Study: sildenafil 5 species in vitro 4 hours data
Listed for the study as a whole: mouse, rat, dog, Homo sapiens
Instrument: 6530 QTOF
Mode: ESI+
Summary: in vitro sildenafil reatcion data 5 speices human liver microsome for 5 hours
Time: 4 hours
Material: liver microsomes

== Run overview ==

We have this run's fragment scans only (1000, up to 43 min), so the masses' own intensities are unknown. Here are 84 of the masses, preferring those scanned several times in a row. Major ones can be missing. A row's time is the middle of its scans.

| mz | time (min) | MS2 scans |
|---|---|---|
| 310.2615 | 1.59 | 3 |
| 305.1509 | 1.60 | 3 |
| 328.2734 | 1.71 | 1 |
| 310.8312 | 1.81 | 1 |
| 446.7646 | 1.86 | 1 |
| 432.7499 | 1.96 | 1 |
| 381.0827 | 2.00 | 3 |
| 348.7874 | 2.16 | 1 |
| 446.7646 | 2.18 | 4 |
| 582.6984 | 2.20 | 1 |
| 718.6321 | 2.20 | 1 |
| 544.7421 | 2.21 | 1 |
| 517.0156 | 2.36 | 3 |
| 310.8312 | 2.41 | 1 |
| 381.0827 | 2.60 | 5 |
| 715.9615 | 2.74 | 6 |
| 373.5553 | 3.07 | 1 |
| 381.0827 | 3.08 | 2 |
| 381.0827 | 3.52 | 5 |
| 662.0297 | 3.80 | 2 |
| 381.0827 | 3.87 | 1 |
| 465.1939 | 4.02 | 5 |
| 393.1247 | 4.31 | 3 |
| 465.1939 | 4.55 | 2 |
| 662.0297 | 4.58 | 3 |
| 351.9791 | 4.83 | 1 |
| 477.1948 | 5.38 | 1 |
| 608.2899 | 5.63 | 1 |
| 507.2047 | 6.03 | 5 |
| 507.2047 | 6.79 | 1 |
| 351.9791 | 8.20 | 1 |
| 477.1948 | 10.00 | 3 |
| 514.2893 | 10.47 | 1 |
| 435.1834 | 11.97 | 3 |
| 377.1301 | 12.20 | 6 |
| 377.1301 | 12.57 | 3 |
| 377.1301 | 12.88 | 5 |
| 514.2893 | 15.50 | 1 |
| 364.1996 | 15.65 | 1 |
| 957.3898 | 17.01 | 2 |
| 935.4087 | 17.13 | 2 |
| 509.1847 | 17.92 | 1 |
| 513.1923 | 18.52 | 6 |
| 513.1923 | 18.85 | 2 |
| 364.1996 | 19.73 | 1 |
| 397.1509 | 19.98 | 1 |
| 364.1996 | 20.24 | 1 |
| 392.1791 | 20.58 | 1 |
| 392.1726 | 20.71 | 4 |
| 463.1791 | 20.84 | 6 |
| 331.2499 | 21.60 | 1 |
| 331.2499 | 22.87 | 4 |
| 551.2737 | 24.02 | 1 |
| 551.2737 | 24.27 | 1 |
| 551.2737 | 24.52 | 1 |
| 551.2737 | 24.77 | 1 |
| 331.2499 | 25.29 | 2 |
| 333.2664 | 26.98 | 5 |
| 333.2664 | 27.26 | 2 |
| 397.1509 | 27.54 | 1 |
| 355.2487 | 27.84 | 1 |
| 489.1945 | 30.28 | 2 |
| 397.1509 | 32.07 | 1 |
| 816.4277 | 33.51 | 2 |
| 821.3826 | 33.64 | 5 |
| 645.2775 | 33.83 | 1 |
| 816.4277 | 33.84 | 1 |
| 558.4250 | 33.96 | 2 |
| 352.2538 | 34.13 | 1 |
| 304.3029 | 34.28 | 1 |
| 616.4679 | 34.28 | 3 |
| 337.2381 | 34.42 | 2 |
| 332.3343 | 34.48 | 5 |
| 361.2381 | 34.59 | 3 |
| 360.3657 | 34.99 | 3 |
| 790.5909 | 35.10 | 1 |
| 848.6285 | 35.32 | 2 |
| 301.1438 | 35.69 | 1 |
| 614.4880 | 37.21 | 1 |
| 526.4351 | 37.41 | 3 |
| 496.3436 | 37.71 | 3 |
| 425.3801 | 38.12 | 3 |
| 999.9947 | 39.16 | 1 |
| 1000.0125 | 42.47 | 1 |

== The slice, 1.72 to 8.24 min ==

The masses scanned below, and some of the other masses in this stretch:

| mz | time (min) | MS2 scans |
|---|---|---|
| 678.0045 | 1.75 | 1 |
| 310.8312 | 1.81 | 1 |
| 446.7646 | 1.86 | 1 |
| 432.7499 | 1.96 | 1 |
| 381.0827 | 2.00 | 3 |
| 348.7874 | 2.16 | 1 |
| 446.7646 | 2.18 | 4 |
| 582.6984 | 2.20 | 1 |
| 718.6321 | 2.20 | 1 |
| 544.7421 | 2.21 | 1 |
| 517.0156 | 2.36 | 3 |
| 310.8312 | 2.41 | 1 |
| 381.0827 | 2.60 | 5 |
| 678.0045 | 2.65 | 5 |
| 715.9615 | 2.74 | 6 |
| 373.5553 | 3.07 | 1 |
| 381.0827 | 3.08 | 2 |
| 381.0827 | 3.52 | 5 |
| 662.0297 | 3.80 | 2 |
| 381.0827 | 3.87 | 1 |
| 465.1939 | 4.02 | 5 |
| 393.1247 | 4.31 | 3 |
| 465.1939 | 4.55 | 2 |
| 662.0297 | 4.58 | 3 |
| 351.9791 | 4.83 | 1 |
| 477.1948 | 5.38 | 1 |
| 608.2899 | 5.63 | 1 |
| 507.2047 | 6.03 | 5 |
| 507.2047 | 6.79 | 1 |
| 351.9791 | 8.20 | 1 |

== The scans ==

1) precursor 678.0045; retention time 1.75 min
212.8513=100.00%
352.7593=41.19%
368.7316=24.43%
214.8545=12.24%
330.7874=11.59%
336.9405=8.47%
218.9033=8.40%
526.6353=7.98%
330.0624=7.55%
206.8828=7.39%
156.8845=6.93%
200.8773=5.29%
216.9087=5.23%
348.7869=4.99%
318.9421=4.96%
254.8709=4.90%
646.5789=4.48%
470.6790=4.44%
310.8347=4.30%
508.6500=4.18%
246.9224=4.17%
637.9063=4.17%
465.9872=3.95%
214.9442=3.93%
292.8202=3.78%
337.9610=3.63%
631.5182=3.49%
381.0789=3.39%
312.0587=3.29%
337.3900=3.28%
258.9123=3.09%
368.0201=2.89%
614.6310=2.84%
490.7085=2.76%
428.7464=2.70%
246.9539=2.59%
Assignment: Likely inorganic or metal-containing ion. (p = 0.65)

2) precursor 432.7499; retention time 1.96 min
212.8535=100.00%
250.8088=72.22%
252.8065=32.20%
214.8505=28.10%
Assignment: Likely inorganic or metal-containing ion. (p = 0.80)

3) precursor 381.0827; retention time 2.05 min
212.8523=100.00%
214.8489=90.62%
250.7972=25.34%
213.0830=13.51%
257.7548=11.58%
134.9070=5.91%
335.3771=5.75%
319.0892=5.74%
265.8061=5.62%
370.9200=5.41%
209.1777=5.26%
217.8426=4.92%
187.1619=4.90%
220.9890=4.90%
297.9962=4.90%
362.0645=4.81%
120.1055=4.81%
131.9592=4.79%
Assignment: Likely inorganic or metal-containing ion. (p = 0.65)

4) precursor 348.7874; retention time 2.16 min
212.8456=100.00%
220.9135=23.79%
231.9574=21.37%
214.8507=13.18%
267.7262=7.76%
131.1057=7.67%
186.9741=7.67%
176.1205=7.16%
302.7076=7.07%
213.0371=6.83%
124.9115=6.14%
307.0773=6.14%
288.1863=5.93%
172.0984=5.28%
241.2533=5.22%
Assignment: Likely inorganic or metal-containing ion. (p = 0.65)

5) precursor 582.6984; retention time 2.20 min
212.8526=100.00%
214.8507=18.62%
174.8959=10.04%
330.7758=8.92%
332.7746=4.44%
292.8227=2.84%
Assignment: Likely inorganic or metal-containing ion. (p = 0.80)

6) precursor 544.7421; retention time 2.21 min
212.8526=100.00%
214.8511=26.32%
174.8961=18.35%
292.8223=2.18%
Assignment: Likely inorganic or metal-containing ion. (p = 0.80)

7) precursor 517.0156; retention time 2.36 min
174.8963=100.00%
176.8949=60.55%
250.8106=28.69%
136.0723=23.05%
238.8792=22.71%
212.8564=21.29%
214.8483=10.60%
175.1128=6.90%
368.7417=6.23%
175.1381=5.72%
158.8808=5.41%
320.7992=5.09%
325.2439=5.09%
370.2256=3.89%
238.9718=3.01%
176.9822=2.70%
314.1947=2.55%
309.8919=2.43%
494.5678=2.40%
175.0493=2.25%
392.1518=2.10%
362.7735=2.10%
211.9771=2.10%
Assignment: Likely inorganic or metal-containing ion. (p = 0.65)

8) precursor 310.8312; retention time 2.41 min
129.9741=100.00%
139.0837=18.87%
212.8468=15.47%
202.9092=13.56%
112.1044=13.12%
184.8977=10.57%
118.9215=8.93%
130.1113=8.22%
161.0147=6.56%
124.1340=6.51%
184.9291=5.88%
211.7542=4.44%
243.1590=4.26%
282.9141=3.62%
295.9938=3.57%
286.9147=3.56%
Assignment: Likely inorganic or metal-containing ion. (p = 0.65)

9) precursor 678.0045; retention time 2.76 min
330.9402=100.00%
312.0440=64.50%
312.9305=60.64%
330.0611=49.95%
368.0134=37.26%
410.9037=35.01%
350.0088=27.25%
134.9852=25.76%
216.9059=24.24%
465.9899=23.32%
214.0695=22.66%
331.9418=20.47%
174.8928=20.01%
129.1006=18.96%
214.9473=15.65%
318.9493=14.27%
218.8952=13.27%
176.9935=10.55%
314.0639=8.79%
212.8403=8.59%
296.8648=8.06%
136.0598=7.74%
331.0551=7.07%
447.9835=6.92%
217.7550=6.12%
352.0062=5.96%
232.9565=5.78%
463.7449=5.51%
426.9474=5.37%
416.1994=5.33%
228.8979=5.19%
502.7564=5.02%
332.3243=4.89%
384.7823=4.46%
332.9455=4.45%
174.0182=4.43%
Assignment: Ion formula probably C15H24KN5O17P3+. (p = 0.68).
Peak assignments: 228.8979: C3KN2O4P2+

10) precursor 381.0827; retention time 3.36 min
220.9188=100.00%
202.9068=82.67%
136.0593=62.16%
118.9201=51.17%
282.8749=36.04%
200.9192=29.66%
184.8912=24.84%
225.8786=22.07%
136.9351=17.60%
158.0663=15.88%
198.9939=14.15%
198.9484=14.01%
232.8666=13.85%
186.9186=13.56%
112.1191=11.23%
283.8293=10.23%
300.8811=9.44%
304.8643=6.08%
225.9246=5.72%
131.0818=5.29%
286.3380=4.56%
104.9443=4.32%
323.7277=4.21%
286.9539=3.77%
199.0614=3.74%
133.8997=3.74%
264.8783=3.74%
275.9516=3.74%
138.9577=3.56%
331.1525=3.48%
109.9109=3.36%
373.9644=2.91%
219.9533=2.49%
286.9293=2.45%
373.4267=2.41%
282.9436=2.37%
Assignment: Likely inorganic or metal-containing ion. (p = 0.65)

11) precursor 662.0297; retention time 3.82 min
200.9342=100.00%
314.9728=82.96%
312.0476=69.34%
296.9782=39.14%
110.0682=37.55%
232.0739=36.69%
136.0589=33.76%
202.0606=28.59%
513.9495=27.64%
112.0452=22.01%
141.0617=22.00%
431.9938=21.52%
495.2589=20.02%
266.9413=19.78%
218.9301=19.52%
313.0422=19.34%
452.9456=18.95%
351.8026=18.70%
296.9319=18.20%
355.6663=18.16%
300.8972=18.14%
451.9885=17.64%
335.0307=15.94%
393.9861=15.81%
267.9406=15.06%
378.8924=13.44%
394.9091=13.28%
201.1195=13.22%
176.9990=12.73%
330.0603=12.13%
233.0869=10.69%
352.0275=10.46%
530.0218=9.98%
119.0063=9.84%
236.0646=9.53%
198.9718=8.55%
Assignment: Ion formula probably C15H24N5NaO17P3+. This scan alone may not settle the call. (p = 0.72).
Ranked candidates for C15H24N5O17P3 [M+Na]+: ADP-ribose 1''-phosphate, Nc1ncnc2c1ncn2C1OC(COP(=O)(O)OP(=O)(O)OCC2OC(OP(=O)(O)O)C(O)C2O)C(O)C1O: 0.08; ADP-ribose 2'-phosphate, Nc1ncnc2c1ncn2C1OC(COP(=O)(O)OP(=O)(O)OC2OC(CO)C(O)C2O)C(O)C1OP(=O)(O)O: 0.06; Nc1ncnc2c1ncn2C1OC(COP(=O)(O)OP(=O)(O)OP(=O)(O)OCC2OC(O)C(O)C2O)C(O)C1O: 0.04; Nc1ncnc2c1ncn2C1OC(COP(=O)(O)OP(=O)(O)OCC2OC(O)C(O)C2O)C(O)C1OP(=O)(O)O: 0.04; Nc1ncnc2c1ncn2C1OC(COP(=O)(O)OP(=O)(O)OP(=O)(O)O)C(O)C1OC1OC(CO)C(O)C1O: 0.03; none of these: 0.75
Peak assignments: 202.0606: C6H14NNaO3P+; 218.9301: C3HNaO8P+; 296.9319: C5H3N2O9P2+; 394.9091: C5H6N2O13P3+

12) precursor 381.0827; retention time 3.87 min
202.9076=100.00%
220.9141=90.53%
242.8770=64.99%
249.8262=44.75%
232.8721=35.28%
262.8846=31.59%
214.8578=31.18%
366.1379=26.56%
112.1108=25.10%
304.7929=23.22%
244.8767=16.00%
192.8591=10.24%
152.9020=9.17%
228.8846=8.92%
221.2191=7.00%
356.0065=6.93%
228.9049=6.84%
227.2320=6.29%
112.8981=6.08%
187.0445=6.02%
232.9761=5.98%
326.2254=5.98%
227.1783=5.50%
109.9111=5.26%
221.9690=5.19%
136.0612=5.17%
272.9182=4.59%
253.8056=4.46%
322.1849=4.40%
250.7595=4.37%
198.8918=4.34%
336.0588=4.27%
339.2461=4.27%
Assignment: Likely inorganic or metal-containing ion. (p = 0.65)

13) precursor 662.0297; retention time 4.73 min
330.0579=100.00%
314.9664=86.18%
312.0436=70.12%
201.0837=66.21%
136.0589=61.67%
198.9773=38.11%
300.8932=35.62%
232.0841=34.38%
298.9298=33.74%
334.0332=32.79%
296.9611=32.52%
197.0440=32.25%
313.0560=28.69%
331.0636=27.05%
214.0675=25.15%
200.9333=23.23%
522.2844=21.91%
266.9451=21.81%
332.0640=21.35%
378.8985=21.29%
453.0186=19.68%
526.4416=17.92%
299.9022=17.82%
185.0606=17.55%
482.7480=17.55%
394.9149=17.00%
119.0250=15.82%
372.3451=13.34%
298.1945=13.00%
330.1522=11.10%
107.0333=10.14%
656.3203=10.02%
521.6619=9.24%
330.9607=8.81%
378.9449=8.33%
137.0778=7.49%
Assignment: Ion formula probably C15H24N5NaO17P3+. (p = 0.57).
Ranked candidates for C15H24N5O17P3 [M+Na]+: ADP-ribose 1''-phosphate, Nc1ncnc2c1ncn2C1OC(COP(=O)(O)OP(=O)(O)OCC2OC(OP(=O)(O)O)C(O)C2O)C(O)C1O: 0.15; ADP-ribose 2'-phosphate, Nc1ncnc2c1ncn2C1OC(COP(=O)(O)OP(=O)(O)OC2OC(CO)C(O)C2O)C(O)C1OP(=O)(O)O: 0.09; Nc1ncnc2c1ncn2C1OC(COP(=O)(O)OP(=O)(O)OCC2OC(O)C(O)C2O)C(O)C1OP(=O)(O)O: 0.06; Nc1ncnc2c1ncn2C1OC(COP(=O)(O)OP(=O)(O)OCC(O)C(O)C(O)C=O)C(O)C1OP(=O)(O)O: 0.04; Nc1ncnc2c1ncn2C1OC(COP(=O)(O)OP(=O)(O)O)C(O)C1OP(=O)(O)OCC1OC(O)C(O)C1O: 0.03; none of these: 0.63
Peak assignments: 198.9773: C5H5NaO5P+; 232.0841: C10H10N5O2+

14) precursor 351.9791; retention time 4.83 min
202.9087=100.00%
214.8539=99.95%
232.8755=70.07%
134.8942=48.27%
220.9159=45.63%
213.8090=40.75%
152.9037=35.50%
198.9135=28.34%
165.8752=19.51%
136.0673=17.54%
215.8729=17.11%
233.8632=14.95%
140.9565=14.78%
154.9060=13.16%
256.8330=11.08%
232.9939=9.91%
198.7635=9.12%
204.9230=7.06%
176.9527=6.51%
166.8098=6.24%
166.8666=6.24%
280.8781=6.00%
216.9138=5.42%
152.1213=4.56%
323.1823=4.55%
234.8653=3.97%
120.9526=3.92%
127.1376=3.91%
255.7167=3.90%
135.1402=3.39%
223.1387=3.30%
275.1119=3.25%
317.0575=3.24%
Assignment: Likely inorganic or metal-containing ion. (p = 0.65)

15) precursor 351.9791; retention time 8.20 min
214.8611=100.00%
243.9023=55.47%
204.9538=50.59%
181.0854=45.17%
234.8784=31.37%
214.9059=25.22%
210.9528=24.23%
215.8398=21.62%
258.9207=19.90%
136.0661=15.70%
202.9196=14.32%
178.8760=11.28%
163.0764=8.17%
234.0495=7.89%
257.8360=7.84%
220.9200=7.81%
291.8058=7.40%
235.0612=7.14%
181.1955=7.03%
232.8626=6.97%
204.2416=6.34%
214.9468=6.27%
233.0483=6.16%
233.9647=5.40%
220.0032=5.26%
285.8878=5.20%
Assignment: Likely inorganic or metal-containing ion. (p = 0.65)

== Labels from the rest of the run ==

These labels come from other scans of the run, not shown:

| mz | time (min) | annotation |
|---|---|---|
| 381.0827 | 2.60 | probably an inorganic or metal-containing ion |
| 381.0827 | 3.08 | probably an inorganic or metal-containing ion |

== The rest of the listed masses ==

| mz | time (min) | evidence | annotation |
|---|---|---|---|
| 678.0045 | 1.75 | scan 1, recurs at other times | probably an inorganic or metal-containing ion (perhaps background, or a peak's tail) |
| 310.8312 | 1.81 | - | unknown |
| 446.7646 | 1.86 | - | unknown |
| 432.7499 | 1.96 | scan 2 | probably an inorganic or metal-containing ion |
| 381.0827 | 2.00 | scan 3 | probably an inorganic or metal-containing ion |
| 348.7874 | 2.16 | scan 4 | probably an inorganic or metal-containing ion |
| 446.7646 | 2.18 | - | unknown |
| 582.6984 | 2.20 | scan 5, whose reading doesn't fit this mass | unknown |
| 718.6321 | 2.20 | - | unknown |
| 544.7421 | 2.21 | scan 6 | probably an inorganic or metal-containing ion |
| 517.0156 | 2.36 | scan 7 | probably an inorganic or metal-containing ion |
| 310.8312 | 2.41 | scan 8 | probably an inorganic or metal-containing ion |
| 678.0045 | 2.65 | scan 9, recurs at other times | tentatively C15H24KN5O17P3+ (perhaps background, or a peak's tail) |
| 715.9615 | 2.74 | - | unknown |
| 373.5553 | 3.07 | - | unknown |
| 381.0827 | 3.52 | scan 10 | probably an inorganic or metal-containing ion |
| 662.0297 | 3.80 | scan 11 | tentatively C15H24N5NaO17P3+ |
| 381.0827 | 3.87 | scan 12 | probably an inorganic or metal-containing ion |
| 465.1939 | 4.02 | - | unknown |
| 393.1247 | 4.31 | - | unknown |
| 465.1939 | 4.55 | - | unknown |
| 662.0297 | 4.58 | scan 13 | tentatively C15H24N5NaO17P3+ |
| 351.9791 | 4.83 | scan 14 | probably an inorganic or metal-containing ion |
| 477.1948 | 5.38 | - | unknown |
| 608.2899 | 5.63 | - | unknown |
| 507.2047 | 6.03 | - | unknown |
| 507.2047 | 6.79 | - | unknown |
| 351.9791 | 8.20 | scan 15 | probably an inorganic or metal-containing ion |